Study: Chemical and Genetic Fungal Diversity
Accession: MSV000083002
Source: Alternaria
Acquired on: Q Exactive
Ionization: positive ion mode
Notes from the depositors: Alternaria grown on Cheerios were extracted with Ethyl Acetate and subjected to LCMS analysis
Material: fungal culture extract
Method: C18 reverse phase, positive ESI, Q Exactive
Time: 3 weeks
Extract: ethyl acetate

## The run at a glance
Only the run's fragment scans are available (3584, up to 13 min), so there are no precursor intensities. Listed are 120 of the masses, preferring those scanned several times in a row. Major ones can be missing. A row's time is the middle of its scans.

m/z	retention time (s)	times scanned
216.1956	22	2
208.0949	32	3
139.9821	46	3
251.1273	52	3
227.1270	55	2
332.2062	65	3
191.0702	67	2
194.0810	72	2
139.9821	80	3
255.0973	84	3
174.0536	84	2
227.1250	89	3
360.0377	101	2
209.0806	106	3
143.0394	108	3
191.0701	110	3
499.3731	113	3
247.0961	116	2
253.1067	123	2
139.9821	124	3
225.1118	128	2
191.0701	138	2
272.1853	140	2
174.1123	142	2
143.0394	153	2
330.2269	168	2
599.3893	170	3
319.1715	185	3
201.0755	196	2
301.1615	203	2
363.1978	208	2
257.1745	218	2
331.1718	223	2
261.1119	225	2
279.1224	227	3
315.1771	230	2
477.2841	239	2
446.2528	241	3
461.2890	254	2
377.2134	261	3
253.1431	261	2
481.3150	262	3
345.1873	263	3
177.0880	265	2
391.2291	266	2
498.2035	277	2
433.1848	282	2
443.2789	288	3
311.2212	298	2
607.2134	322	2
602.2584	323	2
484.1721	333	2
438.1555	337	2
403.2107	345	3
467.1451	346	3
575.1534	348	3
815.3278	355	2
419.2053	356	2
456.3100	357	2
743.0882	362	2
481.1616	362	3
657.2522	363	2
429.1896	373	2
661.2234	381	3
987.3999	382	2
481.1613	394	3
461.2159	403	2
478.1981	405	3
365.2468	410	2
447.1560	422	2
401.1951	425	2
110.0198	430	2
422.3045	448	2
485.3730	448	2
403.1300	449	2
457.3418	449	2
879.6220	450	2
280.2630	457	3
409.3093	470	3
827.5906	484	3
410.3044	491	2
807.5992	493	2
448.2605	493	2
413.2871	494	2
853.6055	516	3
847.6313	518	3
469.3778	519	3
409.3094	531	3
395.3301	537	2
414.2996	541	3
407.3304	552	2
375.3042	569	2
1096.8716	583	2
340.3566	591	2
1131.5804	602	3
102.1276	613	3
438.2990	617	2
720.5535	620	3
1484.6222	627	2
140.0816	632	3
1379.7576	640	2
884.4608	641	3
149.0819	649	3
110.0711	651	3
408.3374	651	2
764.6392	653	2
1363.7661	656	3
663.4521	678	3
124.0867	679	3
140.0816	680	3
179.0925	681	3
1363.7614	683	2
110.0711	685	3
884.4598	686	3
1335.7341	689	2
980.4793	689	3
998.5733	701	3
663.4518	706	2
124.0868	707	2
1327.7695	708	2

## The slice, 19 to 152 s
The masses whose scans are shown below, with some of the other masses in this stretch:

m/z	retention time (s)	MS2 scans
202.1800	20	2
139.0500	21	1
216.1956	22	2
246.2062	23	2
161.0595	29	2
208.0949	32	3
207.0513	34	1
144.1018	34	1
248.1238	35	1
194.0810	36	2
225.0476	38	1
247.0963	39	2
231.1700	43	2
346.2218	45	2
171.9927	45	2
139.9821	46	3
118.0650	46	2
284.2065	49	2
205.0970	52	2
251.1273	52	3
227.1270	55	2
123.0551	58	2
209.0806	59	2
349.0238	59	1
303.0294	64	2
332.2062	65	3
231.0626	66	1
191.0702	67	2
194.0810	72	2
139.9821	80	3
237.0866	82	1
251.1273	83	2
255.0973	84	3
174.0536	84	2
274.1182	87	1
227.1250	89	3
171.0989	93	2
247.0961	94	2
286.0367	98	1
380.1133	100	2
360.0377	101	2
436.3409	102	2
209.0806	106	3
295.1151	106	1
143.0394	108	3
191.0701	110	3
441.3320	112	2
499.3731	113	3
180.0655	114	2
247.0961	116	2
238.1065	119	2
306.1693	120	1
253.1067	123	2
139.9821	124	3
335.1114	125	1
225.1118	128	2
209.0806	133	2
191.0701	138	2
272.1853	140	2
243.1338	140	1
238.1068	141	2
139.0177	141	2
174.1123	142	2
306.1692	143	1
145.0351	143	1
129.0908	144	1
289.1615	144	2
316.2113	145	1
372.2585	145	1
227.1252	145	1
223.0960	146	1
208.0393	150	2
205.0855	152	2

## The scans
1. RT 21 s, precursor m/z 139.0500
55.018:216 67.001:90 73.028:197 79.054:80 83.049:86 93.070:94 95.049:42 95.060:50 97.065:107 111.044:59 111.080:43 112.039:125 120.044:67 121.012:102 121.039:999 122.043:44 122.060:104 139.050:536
Likely formula C6H6N2O2 ([M+H]+, ion C6H7N2O2+). Estimated probability 0.91.
Structure candidates for C6H6N2O2 [M+H]+, most likely first:
Urocanic acid, O=C(O)C=Cc1cnc[nH]1 (0.10)
2-aminonicotinic acid, Nc1ncccc1C(=O)O (0.09)
Nicoxamat, O=C(NO)c1cccnc1 (0.06)
not listed (0.75)
Peaks:
m/z 55.018 C3H3O+ (C3H4N2O lost)
m/z 73.028 C3H5O2+ (C3H2N2 lost)
m/z 83.049 C5H7O+ (CN2O lost)
m/z 95.060 C5H7N2+ (CO2 lost)
m/z 112.039 C5H6NO2+ (HCN lost)
m/z 121.039 C6H5N2O+ (H2O lost)
m/z 139.050 C6H7N2O2+ (precursor)

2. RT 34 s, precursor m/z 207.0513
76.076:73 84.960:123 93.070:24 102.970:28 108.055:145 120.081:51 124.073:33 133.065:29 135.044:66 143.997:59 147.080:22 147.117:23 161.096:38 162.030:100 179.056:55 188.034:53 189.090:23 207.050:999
Ion formula probably C8H7N4O3+. Another ion of the same compound would help confirm this.

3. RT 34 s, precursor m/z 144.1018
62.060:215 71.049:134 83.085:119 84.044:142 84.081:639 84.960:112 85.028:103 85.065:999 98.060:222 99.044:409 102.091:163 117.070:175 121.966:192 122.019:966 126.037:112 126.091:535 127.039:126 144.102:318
The ion is C7H14NO2+. Estimated probability 0.99.
Peaks:
m/z 62.060 C2H8NO+ (C5H6O lost)
m/z 71.049 C4H7O+ (C3H7NO lost)
m/z 83.085 C6H11+ (CH3NO2 lost)
m/z 84.044 C4H6NO+ (C3H8O lost)
m/z 84.081 C5H10N+ (C2H4O2 lost)
m/z 85.028 C4H5O2+ (C3H9N lost)
m/z 85.065 C5H9O+ (C2H5NO lost)
m/z 98.060 C5H8NO+ (C2H6O lost)
m/z 99.044 C5H7O2+ (C2H7N lost)
m/z 102.091 C5H12NO+ (C2H2O lost)
m/z 126.091 C7H12NO+ (H2O lost)
m/z 144.102 C7H14NO2+ (precursor)

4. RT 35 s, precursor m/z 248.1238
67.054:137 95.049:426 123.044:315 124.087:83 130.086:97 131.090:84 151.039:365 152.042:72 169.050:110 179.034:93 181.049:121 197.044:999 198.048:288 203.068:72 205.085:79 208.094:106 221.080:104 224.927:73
By mass alone: 130.086 C6H12NO2+, 124.087 C6H10N3+, 123.044 C7H7O2+, 95.049 C6H7O+, 67.054 C5H7+.

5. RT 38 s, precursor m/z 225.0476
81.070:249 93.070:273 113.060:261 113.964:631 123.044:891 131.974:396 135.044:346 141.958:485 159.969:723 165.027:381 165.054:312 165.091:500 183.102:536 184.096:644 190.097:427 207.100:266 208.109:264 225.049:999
Mass differences fit C2H4O2 to 165.027.

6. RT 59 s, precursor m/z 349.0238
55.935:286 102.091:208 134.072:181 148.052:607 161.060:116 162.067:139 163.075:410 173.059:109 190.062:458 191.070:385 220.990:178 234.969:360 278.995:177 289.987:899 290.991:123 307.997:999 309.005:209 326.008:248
Likely calcium adduct ion: CaC11H16NO7Cl+. Estimated probability 0.55.

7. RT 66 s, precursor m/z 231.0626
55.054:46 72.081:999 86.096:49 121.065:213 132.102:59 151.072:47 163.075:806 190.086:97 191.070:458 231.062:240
Ion formula probably C11H12NaO4+. Estimated probability 0.55. Likely class: Cinnamic acids and derivatives.
Peaks:
m/z 55.054 C4H7+ (C7H5NaO4 lost)
m/z 121.065 C8H9O+ (C3H3NaO3 lost)
m/z 163.075 C10H11O2+ (CHNaO2 lost)
m/z 191.070 C11H11O3+ (HNaO lost)
m/z 231.062 C11H12NaO4+ (precursor)

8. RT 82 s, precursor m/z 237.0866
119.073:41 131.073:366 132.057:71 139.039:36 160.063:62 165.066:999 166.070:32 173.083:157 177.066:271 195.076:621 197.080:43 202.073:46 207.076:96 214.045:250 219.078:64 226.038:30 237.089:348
Ion formula probably C11H13N2O4+. Estimated probability 0.78.
Peaks:
m/z 131.073 C9H9N+•
m/z 165.066 C8H9N2O2+ (C3H4O2 lost)
m/z 177.066 C9H9N2O2+ (C2H4O2 lost)
m/z 195.076 C9H11N2O3+ (C2H2O lost)
m/z 207.076 C10H11N2O3+ (CH2O lost)
m/z 237.089 C11H13N2O4+ (precursor)

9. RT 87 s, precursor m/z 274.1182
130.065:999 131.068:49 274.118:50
Likely formula C14H15N3O3 ([M+H]+, ion C14H16N3O3+). Estimated probability 0.73.
Peaks:
m/z 130.065 C9H8N+ (C5H8N2O3 lost)
m/z 274.118 C14H16N3O3+ (precursor)

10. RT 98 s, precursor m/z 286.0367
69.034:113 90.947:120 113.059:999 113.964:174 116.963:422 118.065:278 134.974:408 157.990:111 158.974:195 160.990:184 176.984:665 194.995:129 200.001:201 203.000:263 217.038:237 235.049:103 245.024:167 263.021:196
By mass alone: 118.065 C8H8N+, 113.059 C6H9O2+, 69.034 C4H5O+.

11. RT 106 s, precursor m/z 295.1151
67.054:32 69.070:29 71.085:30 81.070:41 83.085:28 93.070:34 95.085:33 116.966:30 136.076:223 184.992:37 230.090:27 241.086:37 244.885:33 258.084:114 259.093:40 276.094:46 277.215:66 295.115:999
Ion formula probably C13H20NaO6+. Another ion of the same compound would help confirm this.

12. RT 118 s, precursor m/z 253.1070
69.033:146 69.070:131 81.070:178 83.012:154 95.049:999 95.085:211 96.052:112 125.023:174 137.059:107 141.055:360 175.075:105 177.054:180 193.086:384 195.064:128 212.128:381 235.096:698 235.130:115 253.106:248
Likely formula C13H16O5 ([M+H]+, ion C13H17O5+). Estimated probability 0.96.
Peaks:
m/z 69.033 C4H5O+ (C9H12O4 lost)
m/z 69.070 C5H9+ (C8H8O5 lost)
m/z 81.070 C6H9+ (C7H8O5 lost)
m/z 83.012 C4H3O2+ (C9H14O3 lost)
m/z 95.049 C6H7O+ (C7H10O4 lost)
m/z 95.085 C7H11+ (C6H6O5 lost)
m/z 125.023 C6H5O3+ (C7H12O2 lost)
m/z 137.059 C8H9O2+ (C5H8O3 lost)
m/z 141.055 C7H9O3+ (C6H8O2 lost)
m/z 175.075 C11H11O2+ (C2H6O3 lost)
m/z 177.054 C10H9O3+ (C3H8O2 lost)
m/z 193.086 C11H13O3+ (C2H4O2 lost)
m/z 195.064 C10H11O4+ (C3H6O lost)
m/z 235.096 C13H15O4+ (H2O lost)
m/z 253.106 C13H17O5+ (precursor)

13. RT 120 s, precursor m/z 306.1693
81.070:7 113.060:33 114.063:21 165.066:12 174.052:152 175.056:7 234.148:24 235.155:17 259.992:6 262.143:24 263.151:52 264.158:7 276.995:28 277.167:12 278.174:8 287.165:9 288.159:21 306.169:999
Mass differences fit H2O to 288.159. By mass alone: 113.060 C6H9O2+.

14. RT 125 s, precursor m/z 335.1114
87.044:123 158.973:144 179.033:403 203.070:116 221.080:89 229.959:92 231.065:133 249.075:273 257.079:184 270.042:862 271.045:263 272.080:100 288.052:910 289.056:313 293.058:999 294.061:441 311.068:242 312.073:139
Likely calcium adduct ion: CaC12H22N3O4Na+. Estimated probability 0.57.

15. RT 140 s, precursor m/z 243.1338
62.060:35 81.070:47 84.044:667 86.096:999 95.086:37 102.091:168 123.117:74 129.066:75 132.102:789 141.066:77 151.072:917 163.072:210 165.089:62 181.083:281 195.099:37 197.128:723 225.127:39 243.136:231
The ion is C11H19N2O4+. Estimated probability 1.00. Likely class: Carboxylic acids and derivatives.
Structure candidates, most likely first:
Pyroglutamylleucine, CC(C)CC(NC(=O)C1CCC(=O)N1)C(=O)O as [M+H]+ (0.22)
CC(C)CC1NC(=O)C(CCC(=O)O)NC1=O as [M+H]+ (0.11)
Glu-Leu, CC(C)CC(NC(=O)C(N)CCC(=O)O)C(=O)O as [M+H-H2O]+ (0.06)
PyroglutamylIsoleucine, CCC(C)C(NC(=O)C1CCC(=O)N1)C(=O)O as [M+H]+ (0.04)
not listed (0.57)
Peaks:
m/z 81.070 C6H9+ (C5H10N2O4 lost)
m/z 84.044 C4H6NO+ (C7H13NO3 lost)
m/z 86.096 C5H12N+ (C6H7NO4 lost)
m/z 102.091 C5H12NO+ (C6H7NO3 lost)
m/z 123.117 C9H15+ (C2H4N2O4 lost)
m/z 129.066 C5H9N2O2+ (C6H10O2 lost)
m/z 132.102 C6H14NO2+ (C5H5NO2 lost)
m/z 141.066 C6H9N2O2+ (C5H10O2 lost)
m/z 197.128 C10H17N2O2+ (CH2O2 lost)
m/z 243.136 C11H19N2O4+ (precursor)

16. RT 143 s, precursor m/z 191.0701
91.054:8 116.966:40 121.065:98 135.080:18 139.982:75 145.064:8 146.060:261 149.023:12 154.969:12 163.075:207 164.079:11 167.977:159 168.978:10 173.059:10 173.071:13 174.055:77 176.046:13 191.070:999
Ion formula probably C11H11O3+. Possibly formed in the source.

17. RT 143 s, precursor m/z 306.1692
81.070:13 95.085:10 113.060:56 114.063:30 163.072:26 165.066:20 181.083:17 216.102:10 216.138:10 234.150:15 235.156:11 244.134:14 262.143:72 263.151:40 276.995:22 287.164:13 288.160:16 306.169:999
Likely formula C17H23NO4 ([M+H]+, ion C17H24NO4+). Estimated probability 0.79.
Peaks:
m/z 81.070 C6H9+
m/z 95.085 C7H11+
m/z 113.060 C6H9O2+ (C11H15NO2 lost)
m/z 216.102 C13H14NO2+ (C4H10O2 lost)
m/z 216.138 C14H18NO+ (C3H6O3 lost)
m/z 235.156 C14H21NO2+•
m/z 244.134 C15H18NO2+ (C2H6O2 lost)
m/z 262.143 C15H20NO3+ (C2H4O lost)
m/z 263.151 C15H21NO3+•
m/z 288.160 C17H22NO3+ (H2O lost)
m/z 306.169 C17H24NO4+ (precursor)

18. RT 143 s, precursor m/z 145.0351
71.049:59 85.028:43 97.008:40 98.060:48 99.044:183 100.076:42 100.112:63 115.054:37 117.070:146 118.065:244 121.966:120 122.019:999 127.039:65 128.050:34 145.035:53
By mass alone: 99.044 C5H7O2+, 71.049 C4H7O+.

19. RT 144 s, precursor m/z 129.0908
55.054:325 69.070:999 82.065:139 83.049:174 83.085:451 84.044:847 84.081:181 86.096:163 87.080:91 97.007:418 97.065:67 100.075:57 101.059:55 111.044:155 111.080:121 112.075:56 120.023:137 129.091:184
Mass differences fit H2O to 111.080, CH2O2 to 83.085, C2H6O to 83.049, C2H4O2 to 69.070. By mass alone: 111.080 C7H11O+, 101.059 C5H9O2+, 100.075 C5H10NO+, 97.065 C6H9O+, 87.080 C5H11O+, 84.081 C5H10N+, 84.044 C4H6NO+, 83.085 C6H11+, 83.049 C5H7O+, 82.065 C5H8N+, 69.070 C5H9+, 55.054 C4H7+.

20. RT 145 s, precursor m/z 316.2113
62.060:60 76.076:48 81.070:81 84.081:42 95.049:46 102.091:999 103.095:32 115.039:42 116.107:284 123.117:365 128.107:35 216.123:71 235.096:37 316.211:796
[M+H]+ of C16H29NO5; a weak lead is COC(=O)CCC(=O)OCCN1C(C)(C)CC(O)CC1(C)C or something close to it. Estimated probability 0.52. Likely class: Fatty Acyls.
Structure candidates for C16H29NO5 [M+H]+, most likely first:
COC(=O)CCC(=O)OCCN1C(C)(C)CC(O)CC1(C)C (0.21)
C=C(CC(=O)OC)OOCCN1C(C)(C)CC(O)CC1(C)C (0.06)
COC(=O)CCC(=O)OCCN1C(C)(C)CCC(O)C1(C)C (0.05)
COC(=O)CCC(=O)OC1CC(C)(C)N(CCO)C(C)(C)C1 (in silico) (0.03)
not listed (0.65)
Peaks:
m/z 62.060 C2H8NO+
m/z 76.076 C3H10NO+
m/z 81.070 C6H9+
m/z 84.081 C5H10N+
m/z 95.049 C6H7O+
m/z 102.091 C5H12NO+
m/z 115.039 C5H7O3+
m/z 116.107 C6H14NO+
m/z 123.117 C9H15+ (C7H15NO5 lost)
m/z 216.123 C10H18NO4+ (C6H12O lost)
m/z 316.211 C16H30NO5+ (precursor)

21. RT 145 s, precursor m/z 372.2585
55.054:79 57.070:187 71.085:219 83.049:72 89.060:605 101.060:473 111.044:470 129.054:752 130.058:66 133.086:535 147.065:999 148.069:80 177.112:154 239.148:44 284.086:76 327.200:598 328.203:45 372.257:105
Likely formula C16H34O8 ([M+NH4]+, ion C16H38NO8+). Estimated probability 0.89. Likely class: Organooxygen compounds. This scan alone may not settle the call.
Structure candidates for C16H34O8 [M+NH4]+, most likely first:
CCOCCOCCOCCOCCOCCOCCOCCO (0.16)
not listed (0.84)
Peaks:
m/z 55.054 C4H7+
m/z 57.070 C4H9+
m/z 71.085 C5H11+
m/z 83.049 C5H7O+
m/z 89.060 C4H9O2+
m/z 101.060 C5H9O2+
m/z 111.044 C6H7O2+
m/z 129.054 C6H9O3+
m/z 133.086 C6H13O3+
m/z 147.065 C6H11O4+
m/z 177.112 C8H17O4+
m/z 239.148 C10H23O6+ (C6H15NO2 lost)
m/z 327.200 C14H31O8+ (C2H7N lost)
m/z 372.257 C16H38NO8+ (precursor)

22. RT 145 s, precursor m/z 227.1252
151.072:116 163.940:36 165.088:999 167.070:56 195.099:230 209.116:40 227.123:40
Ion formula probably C10H20NaO4+. The call may need more than this one scan. Estimated probability 0.67.
Peaks:
m/z 151.072 C7H12NaO2+ (C3H8O2 lost)
m/z 165.088 C8H14NaO2+ (C2H6O2 lost)
m/z 195.099 C9H16NaO3+ (CH4O lost)
m/z 227.123 C10H20NaO4+ (precursor)

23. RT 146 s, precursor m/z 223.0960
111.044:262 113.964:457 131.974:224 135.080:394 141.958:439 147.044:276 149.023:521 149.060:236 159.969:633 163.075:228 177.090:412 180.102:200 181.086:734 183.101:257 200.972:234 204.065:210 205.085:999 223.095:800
Mass differences fit H2O to 205.085, C2H2O to 181.086, CH2O2 to 177.090, C2H4O2 to 163.075. By mass alone: 135.080 C9H11O+, 111.044 C6H7O2+.

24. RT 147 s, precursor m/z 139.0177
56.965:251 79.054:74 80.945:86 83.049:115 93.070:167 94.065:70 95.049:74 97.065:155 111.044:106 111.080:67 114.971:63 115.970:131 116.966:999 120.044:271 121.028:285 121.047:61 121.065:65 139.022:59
No confident match or formula.

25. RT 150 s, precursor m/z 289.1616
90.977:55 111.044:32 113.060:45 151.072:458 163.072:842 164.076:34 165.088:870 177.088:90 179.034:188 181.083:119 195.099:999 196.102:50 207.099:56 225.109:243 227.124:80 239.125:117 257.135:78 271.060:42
[M+H]+ of C10H20N6O4; a weak lead is COCNc1nc(NCOC)nc(N(CO)COC)n1 or something close to it.

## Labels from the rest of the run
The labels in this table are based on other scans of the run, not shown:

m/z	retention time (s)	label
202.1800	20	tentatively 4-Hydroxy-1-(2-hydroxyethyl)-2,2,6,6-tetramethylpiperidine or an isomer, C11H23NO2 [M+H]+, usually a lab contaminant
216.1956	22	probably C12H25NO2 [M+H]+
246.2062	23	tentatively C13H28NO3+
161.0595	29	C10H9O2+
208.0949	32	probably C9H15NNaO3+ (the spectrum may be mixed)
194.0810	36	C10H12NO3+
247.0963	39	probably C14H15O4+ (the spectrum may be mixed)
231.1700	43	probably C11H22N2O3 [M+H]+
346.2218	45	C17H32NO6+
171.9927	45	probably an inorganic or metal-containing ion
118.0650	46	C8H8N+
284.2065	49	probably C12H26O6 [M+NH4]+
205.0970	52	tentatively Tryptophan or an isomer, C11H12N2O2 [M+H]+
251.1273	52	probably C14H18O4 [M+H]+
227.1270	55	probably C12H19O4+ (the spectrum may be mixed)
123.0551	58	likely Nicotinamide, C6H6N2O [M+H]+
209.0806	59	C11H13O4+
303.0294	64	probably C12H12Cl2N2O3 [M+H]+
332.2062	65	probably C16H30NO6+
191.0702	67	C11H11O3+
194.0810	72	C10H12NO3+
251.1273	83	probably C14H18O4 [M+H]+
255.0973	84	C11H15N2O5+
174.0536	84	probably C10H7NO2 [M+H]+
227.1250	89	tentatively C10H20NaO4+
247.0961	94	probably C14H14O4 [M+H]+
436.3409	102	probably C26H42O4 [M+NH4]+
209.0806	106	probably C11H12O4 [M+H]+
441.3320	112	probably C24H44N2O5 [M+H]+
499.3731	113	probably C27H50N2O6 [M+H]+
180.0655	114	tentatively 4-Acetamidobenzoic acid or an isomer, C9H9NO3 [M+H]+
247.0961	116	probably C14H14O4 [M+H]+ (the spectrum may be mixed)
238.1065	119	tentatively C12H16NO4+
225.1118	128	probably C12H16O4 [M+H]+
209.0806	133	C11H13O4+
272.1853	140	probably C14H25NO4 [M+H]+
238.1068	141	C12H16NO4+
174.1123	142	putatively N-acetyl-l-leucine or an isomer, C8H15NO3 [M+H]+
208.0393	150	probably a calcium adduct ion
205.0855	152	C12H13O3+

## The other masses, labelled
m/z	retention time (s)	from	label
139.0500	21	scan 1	probably C6H6N2O2 [M+H]+
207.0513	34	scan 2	tentatively C8H7N4O3+
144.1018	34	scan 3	C7H14NO2+
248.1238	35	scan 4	unassigned
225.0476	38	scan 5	unassigned
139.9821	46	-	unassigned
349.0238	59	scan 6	probably a calcium adduct ion
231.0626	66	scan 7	tentatively C11H12NaO4+
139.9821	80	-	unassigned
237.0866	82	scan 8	tentatively C11H13N2O4+
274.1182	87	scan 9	probably C14H15N3O3 [M+H]+
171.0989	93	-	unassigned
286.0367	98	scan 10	unassigned
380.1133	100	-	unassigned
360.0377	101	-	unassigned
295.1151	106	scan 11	tentatively C13H20NaO6+
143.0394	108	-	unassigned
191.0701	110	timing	probably [M+H-H2O]+ of the molecule that gives 209.0806 (C11H12O4)
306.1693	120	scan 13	unassigned
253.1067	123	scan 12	probably C13H16O5 [M+H]+
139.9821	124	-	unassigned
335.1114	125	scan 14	probably a calcium adduct ion
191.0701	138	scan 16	tentatively C11H11O3+
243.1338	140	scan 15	C11H19N2O4+
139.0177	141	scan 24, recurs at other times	unassigned (perhaps background, or a peak's tail)
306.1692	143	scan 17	probably C17H23NO4 [M+H]+
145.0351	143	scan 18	unassigned
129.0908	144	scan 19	unassigned
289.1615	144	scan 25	tentatively COCNc1nc(NCOC)nc(N(CO)COC)n1 or an isomer, C10H20N6O4 [M+H]+, usually a lab contaminant
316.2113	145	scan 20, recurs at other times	tentatively COC(=O)CCC(=O)OCCN1C(C)(C)CC(O)CC1(C)C or an isomer, C16H29NO5 [M+H]+, usually a lab contaminant (perhaps background, or a peak's tail)
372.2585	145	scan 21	probably C16H34O8 [M+NH4]+
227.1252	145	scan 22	tentatively C10H20NaO4+
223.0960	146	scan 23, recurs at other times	unassigned (perhaps background, or a peak's tail)

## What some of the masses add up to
- At 106 s, 2 masses probably come from one molecule, C11H12O4: 209.0806 [M+H]+ and 191.0701 [M+H-H2O]+.